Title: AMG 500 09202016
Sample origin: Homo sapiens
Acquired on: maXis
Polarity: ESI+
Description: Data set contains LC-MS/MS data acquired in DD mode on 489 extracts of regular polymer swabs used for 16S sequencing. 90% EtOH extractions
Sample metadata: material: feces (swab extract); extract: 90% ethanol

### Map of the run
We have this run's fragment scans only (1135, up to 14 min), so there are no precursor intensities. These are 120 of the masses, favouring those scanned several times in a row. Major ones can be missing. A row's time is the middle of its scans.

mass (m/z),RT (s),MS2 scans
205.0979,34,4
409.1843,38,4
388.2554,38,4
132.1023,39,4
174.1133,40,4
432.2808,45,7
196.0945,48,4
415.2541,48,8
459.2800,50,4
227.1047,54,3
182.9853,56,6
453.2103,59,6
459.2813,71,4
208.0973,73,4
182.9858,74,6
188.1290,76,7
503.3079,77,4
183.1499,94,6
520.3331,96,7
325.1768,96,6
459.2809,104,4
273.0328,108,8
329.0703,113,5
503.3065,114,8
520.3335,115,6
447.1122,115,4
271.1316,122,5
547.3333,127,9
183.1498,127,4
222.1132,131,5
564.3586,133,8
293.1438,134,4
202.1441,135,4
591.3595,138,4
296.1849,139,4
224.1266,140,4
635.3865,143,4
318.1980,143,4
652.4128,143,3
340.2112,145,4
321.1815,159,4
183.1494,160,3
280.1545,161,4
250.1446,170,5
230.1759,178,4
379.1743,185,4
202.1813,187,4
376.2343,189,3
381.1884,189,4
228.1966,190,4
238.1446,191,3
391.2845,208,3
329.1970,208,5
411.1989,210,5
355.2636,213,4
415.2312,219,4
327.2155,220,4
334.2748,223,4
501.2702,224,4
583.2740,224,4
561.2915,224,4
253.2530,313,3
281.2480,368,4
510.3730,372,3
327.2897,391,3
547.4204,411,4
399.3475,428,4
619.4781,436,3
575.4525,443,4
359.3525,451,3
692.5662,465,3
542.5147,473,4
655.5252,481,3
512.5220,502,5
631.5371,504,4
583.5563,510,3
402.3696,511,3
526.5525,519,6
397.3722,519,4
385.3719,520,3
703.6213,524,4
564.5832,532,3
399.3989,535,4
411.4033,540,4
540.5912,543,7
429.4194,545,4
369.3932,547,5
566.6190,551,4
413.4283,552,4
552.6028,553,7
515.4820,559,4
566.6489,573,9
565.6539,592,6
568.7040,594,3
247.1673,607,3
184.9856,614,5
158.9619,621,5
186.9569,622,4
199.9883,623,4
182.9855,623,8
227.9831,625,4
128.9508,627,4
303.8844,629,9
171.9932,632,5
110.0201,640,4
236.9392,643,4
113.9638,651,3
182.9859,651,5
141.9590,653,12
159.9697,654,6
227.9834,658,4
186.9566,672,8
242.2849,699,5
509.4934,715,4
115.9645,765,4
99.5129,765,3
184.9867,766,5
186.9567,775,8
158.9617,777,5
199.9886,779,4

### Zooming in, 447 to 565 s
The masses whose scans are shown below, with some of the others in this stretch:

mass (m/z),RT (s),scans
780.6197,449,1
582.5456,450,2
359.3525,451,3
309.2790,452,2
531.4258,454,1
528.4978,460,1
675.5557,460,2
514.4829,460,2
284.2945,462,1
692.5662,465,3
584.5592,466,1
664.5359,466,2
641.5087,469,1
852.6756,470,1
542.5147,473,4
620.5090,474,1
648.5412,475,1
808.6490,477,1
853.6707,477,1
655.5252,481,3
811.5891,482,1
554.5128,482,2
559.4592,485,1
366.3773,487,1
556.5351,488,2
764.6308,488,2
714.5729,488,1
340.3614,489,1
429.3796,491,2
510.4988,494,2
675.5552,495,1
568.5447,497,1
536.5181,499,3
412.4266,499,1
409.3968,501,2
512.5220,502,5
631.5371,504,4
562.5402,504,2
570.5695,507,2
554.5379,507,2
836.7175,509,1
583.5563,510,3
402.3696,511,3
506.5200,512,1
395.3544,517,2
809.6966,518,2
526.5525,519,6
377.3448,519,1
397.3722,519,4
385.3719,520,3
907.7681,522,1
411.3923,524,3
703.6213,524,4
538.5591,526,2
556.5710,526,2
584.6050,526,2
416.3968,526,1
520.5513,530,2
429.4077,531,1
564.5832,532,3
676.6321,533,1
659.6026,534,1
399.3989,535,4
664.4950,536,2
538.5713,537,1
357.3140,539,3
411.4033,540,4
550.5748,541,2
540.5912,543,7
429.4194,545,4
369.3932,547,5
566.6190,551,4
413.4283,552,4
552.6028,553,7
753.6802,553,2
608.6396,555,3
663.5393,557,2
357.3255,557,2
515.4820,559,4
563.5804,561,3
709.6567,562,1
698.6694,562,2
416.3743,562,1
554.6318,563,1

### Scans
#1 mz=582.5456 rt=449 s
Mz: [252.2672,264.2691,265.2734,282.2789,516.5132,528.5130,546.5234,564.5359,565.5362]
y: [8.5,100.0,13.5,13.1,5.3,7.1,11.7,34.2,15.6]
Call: Ion C36H72NO4+, likely [M+H]+ of C36H71NO4; structure open. Confidence 1.00. Class: Sphingolipids.
Fragment ions:
  m/z 252.2672 C17H34N+
  m/z 264.2691 C18H34N+
  m/z 282.2789 C18H36NO+
  m/z 516.5132 C35H66NO+
  m/z 528.5130 C36H66NO+ (3 H2O lost)
  m/z 546.5234 C36H68NO2+ (2 H2O lost)
  m/z 564.5359 C36H70NO3+ (H2O lost)

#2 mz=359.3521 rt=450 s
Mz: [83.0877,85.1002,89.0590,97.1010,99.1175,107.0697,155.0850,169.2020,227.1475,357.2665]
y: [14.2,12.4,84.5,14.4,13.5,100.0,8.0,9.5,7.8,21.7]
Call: Tentatively the lipid MG O-19:0 (C22H46O3, [M+H]+). Confidence 0.64.
Fragment ions:
  m/z 85.1002 C6H13+
  m/z 97.1010 C7H13+
  m/z 99.1175 C7H15+
  m/z 107.0697 C4H11O3+

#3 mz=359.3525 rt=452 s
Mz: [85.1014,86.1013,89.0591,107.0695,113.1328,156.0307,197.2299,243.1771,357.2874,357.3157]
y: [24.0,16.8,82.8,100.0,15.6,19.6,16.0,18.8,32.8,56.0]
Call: Ion formula probably C22H47O3+.

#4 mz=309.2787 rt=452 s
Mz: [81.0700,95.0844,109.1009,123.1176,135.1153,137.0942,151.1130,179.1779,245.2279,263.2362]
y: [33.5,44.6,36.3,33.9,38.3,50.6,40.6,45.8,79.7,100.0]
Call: Tentatively the lipid FA 18:2 ethyl ester (C20H36O2, [M+H]+).

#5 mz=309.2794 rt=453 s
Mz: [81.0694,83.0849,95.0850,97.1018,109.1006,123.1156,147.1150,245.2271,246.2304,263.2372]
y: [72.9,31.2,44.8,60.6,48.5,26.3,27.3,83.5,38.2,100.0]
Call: Ion C20H37O2+, likely [M+H]+ of C20H36O2; structure open. Confidence 0.94.
Fragment ions:
  m/z 81.0694 C6H9+
  m/z 83.0849 C6H11+
  m/z 95.0850 C7H11+
  m/z 97.1018 C7H13+
  m/z 109.1006 C8H13+
  m/z 123.1156 C9H15+ (C11H22O2 lost)
  m/z 245.2271 C18H29+
  m/z 263.2372 C18H31O+ (C2H6O lost)

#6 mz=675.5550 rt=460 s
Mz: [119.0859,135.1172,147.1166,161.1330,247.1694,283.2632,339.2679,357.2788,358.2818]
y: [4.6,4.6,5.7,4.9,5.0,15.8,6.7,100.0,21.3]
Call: Composition C42H75O6+; not identified further. Confidence 0.90. Class: Steroids and steroid derivatives.
Fragment ions:
  m/z 119.0859 C9H11+
  m/z 135.1172 C10H15+
  m/z 147.1166 C11H15+
  m/z 161.1330 C12H17+
  m/z 247.1694 C16H23O2+
  m/z 283.2632 C18H35O2+
  m/z 339.2679 C24H35O+
  m/z 357.2788 C24H37O2+

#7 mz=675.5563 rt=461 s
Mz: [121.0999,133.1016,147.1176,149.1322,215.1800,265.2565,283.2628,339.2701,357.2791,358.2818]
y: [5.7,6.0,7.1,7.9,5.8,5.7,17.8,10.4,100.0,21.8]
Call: Ion C42H75O6+, likely [M+H]+ of C42H74O6; structure open. Confidence 0.89. Class: Steroids and steroid derivatives.
Candidates for C42H74O6 [M+H]+, with the chance of each:
  CCCCCCC(O)CCCCCCCCCCC(=O)OC1CCC2(C)C(CCC3C2CC(O)C2(C)C(C(C)CCC(=O)O)CCC32)C1 (in silico), p=8%
  CCCCCCC(O)CCCCCCCCCCC(=O)OC1CCC2(C)C(C1)CC(O)C1C2CCC2(C)C(C(C)CCC(=O)O)CCC12 (in silico), p=6%
  something else, p=86%
Fragment ions:
  m/z 121.0999 C9H13+
  m/z 133.1016 C10H13+
  m/z 147.1176 C11H15+
  m/z 149.1322 C11H17+
  m/z 215.1800 C16H23+
  m/z 283.2628 C18H35O2+
  m/z 339.2701 C24H35O+
  m/z 357.2791 C24H37O2+

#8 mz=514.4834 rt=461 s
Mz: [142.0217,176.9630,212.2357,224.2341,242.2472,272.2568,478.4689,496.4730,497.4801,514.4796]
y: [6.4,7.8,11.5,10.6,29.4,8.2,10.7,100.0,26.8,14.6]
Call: Tentatively the lipid Cer 31:0;O3 (C31H63NO4, [M+H]+). Confidence 0.63.
Fragment ions:
  m/z 212.2357 C14H30N+
  m/z 242.2472 C15H32NO+
  m/z 272.2568 C16H34NO2+
  m/z 496.4730 C31H62NO3+ (H2O lost)
  m/z 514.4796 C31H64NO4+ (precursor)

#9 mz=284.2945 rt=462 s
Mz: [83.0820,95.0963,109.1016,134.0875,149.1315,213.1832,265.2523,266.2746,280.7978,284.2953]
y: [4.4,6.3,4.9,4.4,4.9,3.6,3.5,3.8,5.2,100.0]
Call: Ion formula probably C18H38NO+.

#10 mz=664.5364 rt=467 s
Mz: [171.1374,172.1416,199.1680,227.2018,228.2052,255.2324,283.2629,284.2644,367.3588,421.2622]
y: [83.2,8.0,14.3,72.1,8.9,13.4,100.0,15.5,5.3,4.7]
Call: [M+NH4]+ of C36H70O9; a weak lead is CCCCCCCCCCCCCCCC(=O)OCCOCCOCCOCCOCCOCCOC(=O)CCCCCCC or something close to it. Confidence 0.52.
Candidates for C36H70O9 [M+NH4]+, with the chance of each:
  CCCCCCCCCCCCCCCC(=O)OCCOCCOCCOCCOCCOCCOC(=O)CCCCCCC, p=29%
  CCCCCCCCCCCC(=O)OCCOCCOCCOCCOCCOCCOC(=O)CCCCCCCCCCC, p=28%
  CCCCCCCCCCCCCC(=O)OCCOCCOCCOCCOCCOCCOC(=O)CCCCCCCCC (in silico), p=4%
  something else, p=39%
Fragment ions:
  m/z 171.1374 C10H19O2+
  m/z 199.1680 C12H23O2+
  m/z 227.2018 C14H27O2+
  m/z 255.2324 C16H31O2+
  m/z 283.2629 C18H35O2+
  m/z 367.3588 C24H47O2+

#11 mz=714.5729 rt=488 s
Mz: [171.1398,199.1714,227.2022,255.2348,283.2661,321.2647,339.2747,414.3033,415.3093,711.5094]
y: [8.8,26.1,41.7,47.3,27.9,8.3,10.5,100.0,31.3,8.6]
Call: Ion formula probably C44H76NO6+. A better scan would help confirm this.

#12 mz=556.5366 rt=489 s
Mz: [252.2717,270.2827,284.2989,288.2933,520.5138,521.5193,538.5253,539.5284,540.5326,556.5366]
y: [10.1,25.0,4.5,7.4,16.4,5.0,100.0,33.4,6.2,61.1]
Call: Precursor loses H2O to 538.5253, 2 H2O to 520.5138. No formula scored well. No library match.

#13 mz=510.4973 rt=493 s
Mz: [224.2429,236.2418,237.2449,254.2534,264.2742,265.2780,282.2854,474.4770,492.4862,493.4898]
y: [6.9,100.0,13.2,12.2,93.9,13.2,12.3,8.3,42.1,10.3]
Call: Precursor loses H2O to 492.4862. No formula scored well. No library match.

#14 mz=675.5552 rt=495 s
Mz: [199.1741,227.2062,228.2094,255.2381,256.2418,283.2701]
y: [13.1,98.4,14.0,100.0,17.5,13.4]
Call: Ion formula probably C42H75O6+. A better scan would help confirm this. Much of the strong signal is not assigned to this ion.

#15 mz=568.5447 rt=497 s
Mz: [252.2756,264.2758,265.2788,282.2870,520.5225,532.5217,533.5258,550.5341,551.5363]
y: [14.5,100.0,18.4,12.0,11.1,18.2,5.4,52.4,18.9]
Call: Precursor loses H2O to 550.5341, 2 H2O to 532.5217. No formula scored well. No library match.

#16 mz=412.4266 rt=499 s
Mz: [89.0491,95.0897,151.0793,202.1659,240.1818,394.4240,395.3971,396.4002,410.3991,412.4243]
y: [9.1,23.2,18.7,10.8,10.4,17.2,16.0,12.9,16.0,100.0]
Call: Precursor loses NH3 to 395.3971. No formula scored well. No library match.

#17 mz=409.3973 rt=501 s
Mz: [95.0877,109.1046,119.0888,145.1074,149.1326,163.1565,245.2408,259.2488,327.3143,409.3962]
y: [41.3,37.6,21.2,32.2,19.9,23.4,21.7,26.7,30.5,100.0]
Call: Low-mass fragments fit 149.1326 C11H17+, 145.1074 C5H13N4O+. No formula scored well. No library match.

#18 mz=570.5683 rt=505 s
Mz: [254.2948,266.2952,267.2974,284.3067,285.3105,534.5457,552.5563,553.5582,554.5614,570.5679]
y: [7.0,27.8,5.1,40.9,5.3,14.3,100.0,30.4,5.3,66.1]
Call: Precursor loses H2O to 552.5563, 2 H2O to 534.5457. No formula scored well. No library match.

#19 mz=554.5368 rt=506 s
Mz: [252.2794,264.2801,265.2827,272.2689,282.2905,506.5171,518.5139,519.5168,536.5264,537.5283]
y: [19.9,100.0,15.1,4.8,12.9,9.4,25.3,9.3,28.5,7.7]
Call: Precursor loses H2O to 536.5264, 2 H2O to 518.5139. No formula scored well. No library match.

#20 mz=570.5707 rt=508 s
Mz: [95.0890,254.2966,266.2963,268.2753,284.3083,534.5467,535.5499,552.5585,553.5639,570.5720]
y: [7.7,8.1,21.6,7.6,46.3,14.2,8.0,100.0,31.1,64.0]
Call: Precursor loses H2O to 552.5585, 2 H2O to 534.5467. No formula scored well. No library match.

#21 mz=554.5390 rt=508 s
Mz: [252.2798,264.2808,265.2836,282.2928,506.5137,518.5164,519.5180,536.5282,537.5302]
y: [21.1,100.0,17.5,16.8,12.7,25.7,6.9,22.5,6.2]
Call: Precursor loses H2O to 536.5282, 2 H2O to 518.5164. No formula scored well. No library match.

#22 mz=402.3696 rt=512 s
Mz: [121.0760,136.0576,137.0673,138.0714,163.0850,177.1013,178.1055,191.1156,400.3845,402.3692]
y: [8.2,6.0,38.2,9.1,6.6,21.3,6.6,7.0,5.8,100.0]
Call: No formula scored well. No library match.

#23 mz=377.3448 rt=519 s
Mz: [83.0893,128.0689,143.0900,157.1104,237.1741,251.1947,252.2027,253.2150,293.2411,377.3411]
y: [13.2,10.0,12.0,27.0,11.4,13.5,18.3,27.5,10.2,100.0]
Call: No formula scored well. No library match.

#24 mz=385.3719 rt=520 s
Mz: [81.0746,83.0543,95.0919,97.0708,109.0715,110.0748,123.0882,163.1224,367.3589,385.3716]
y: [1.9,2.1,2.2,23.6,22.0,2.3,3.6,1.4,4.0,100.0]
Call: Precursor loses H2O to 367.3589. Low-mass fragments fit 163.1224 C10H15N2+. No formula scored well. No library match.

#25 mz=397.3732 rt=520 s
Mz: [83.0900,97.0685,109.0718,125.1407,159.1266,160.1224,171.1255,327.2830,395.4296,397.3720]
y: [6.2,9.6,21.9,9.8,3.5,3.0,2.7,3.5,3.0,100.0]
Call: No formula scored well. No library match.

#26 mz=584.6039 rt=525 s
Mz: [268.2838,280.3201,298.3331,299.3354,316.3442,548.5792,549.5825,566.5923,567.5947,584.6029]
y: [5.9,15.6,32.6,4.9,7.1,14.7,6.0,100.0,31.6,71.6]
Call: Precursor loses H2O to 566.5923, 2 H2O to 548.5792. No formula scored well. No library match.

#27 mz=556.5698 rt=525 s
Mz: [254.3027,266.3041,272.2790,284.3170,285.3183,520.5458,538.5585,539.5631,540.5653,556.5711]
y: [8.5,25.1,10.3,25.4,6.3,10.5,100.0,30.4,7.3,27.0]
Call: Precursor loses H2O to 538.5585, 2 H2O to 520.5458. Formula candidates: C35H74NO3+ 0.73. Top candidate: [M+H]+ of C35H73NO3. Under C35H74NO3+: assigned ions: 538.5585 C35H72NO2+, 520.5458 C35H70NO+. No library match.

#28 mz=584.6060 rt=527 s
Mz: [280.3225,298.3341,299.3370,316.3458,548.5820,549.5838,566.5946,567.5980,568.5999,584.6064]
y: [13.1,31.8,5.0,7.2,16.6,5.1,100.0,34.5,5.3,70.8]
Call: Precursor loses H2O to 566.5946, 2 H2O to 548.5820. No formula scored well. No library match.

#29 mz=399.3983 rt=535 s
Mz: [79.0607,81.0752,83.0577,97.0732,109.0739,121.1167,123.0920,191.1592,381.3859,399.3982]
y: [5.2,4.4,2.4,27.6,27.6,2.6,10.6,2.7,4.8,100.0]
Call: Precursor loses H2O to 381.3859. Low-mass fragments fit 123.0920 C7H11N2+. No formula scored well. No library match.

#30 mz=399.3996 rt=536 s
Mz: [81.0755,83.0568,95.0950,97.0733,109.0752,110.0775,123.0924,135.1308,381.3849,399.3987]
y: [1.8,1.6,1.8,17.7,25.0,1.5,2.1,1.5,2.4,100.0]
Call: Low-mass fragments fit 123.0924 C7H11N2+, 109.0752 C6H9N2+. No formula scored well. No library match.

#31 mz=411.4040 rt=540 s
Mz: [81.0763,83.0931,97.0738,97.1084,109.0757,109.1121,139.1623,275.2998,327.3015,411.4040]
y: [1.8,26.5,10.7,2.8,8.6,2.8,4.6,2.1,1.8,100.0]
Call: Low-mass fragments fit 109.0757 C6H9N2+. No formula scored well. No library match.

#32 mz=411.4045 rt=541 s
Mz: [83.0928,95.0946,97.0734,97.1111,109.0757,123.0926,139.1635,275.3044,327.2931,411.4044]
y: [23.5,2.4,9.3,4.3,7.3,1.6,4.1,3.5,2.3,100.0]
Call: Low-mass fragments fit 123.0926 C7H11N2+, 109.0757 C6H9N2+. No formula scored well. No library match.

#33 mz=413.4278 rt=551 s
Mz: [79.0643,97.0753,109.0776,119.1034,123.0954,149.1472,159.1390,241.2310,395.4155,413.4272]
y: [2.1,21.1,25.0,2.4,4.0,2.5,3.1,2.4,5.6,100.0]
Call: Precursor loses H2O to 395.4155. Low-mass fragments fit 97.0753 C5H9N2+. No formula scored well. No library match.

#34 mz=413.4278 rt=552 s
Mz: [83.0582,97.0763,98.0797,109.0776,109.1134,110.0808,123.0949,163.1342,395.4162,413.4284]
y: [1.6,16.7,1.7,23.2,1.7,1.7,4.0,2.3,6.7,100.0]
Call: Precursor loses H2O to 395.4162. Low-mass fragments fit 97.0763 C5H9N2+. No formula scored well. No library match.

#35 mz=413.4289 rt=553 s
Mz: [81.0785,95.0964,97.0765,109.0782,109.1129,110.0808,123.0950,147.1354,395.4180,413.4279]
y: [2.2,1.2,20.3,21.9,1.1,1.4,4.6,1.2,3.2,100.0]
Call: Precursor loses H2O to 395.4180. Low-mass fragments fit 97.0765 C5H9N2+. No formula scored well. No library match.

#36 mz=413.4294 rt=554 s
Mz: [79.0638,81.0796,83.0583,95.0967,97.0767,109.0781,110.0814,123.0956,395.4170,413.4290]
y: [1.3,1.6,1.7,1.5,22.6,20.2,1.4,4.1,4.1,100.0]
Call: Precursor loses H2O to 395.4170. Low-mass fragments fit 97.0767 C5H9N2+. No formula scored well. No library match.

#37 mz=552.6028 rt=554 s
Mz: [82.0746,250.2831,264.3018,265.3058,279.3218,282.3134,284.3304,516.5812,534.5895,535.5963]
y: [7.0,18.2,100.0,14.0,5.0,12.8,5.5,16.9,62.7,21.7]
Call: Precursor loses H2O to 534.5895, 2 H2O to 516.5812. No formula scored well. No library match.

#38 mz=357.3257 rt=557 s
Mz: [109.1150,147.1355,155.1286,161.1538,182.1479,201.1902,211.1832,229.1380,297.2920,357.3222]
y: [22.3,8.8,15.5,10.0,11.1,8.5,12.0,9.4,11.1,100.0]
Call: No formula scored well. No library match.

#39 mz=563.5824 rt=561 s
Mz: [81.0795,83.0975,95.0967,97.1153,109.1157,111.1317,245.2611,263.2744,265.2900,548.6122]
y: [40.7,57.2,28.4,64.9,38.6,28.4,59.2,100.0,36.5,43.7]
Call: No formula scored well. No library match.

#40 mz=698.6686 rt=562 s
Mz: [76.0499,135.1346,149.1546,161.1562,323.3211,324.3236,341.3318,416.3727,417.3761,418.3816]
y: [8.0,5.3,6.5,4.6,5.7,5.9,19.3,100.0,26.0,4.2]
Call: Ion formula probably C43H88NO5+. Confidence 0.55.
Fragment ions:
  m/z 324.3236 C21H42NO+
  m/z 416.3727 C24H50NO4+

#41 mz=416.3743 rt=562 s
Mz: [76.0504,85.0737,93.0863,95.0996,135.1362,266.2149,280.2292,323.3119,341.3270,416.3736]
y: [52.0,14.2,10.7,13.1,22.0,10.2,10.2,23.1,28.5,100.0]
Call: Ion formula probably C24H50NO4+.

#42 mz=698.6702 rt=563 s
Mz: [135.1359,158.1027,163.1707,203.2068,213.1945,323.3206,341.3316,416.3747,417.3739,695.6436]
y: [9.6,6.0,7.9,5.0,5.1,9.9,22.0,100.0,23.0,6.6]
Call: Formula candidates: C43H88NO5+ 0.14. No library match.

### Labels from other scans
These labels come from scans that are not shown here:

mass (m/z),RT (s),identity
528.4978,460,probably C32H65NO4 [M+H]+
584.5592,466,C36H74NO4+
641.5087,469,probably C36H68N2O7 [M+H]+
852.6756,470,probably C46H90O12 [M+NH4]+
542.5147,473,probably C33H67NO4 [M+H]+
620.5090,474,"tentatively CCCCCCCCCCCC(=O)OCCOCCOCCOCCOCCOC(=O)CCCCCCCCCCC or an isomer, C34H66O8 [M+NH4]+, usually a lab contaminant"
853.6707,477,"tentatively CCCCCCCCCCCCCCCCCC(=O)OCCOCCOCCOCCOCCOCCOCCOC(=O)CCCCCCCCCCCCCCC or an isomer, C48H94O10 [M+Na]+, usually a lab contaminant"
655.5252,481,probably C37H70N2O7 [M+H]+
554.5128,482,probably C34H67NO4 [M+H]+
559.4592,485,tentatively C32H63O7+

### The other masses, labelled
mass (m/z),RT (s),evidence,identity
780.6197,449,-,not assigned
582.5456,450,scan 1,probably C36H71NO4 [M+H]+
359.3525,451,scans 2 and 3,"tentatively MG O-19:0, C22H46O3 [M+H]+"
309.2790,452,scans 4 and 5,"tentatively FA 18:2 ethyl ester, C20H36O2 [M+H]+"
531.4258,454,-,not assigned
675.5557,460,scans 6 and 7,probably C42H74O6 [M+H]+
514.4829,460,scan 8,"tentatively Cer 31:0;O3, C31H63NO4 [M+H]+"
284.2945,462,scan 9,tentatively C18H38NO+
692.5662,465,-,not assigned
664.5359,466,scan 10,"tentatively CCCCCCCCCCCCCCCC(=O)OCCOCCOCCOCCOCCOCCOC(=O)CCCCCCC or an isomer, C36H70O9 [M+NH4]+, usually a lab contaminant"
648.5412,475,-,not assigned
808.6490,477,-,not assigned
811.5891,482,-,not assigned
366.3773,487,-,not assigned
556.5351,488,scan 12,not assigned
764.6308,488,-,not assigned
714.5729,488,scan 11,tentatively C44H76NO6+
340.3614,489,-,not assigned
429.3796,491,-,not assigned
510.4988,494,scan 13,not assigned
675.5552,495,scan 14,tentatively C42H75O6+ (the spectrum may be mixed)
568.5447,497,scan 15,not assigned
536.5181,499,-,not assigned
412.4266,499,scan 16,not assigned
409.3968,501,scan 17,not assigned
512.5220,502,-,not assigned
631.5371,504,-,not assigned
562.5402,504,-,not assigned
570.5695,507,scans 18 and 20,not assigned
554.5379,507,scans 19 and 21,not assigned
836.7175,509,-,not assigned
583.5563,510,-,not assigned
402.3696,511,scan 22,not assigned
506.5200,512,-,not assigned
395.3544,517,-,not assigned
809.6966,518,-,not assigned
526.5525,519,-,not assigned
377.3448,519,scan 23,not assigned
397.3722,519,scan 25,not assigned
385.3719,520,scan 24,not assigned
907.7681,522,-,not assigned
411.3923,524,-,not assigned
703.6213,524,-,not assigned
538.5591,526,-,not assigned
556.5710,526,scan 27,not assigned
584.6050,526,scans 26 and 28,not assigned
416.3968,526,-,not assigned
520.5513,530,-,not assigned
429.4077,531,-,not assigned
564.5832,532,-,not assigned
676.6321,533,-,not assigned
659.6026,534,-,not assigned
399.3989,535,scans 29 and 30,not assigned
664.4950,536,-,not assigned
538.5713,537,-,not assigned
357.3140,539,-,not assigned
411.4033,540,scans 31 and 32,not assigned
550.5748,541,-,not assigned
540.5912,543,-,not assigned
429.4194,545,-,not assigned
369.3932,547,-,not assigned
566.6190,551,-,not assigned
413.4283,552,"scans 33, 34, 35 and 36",not assigned
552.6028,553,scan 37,not assigned
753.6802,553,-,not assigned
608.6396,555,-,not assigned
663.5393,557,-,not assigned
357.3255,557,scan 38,not assigned
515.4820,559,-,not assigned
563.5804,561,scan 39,not assigned
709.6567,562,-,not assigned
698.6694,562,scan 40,tentatively C43H88NO5+
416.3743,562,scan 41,tentatively C24H50NO4+
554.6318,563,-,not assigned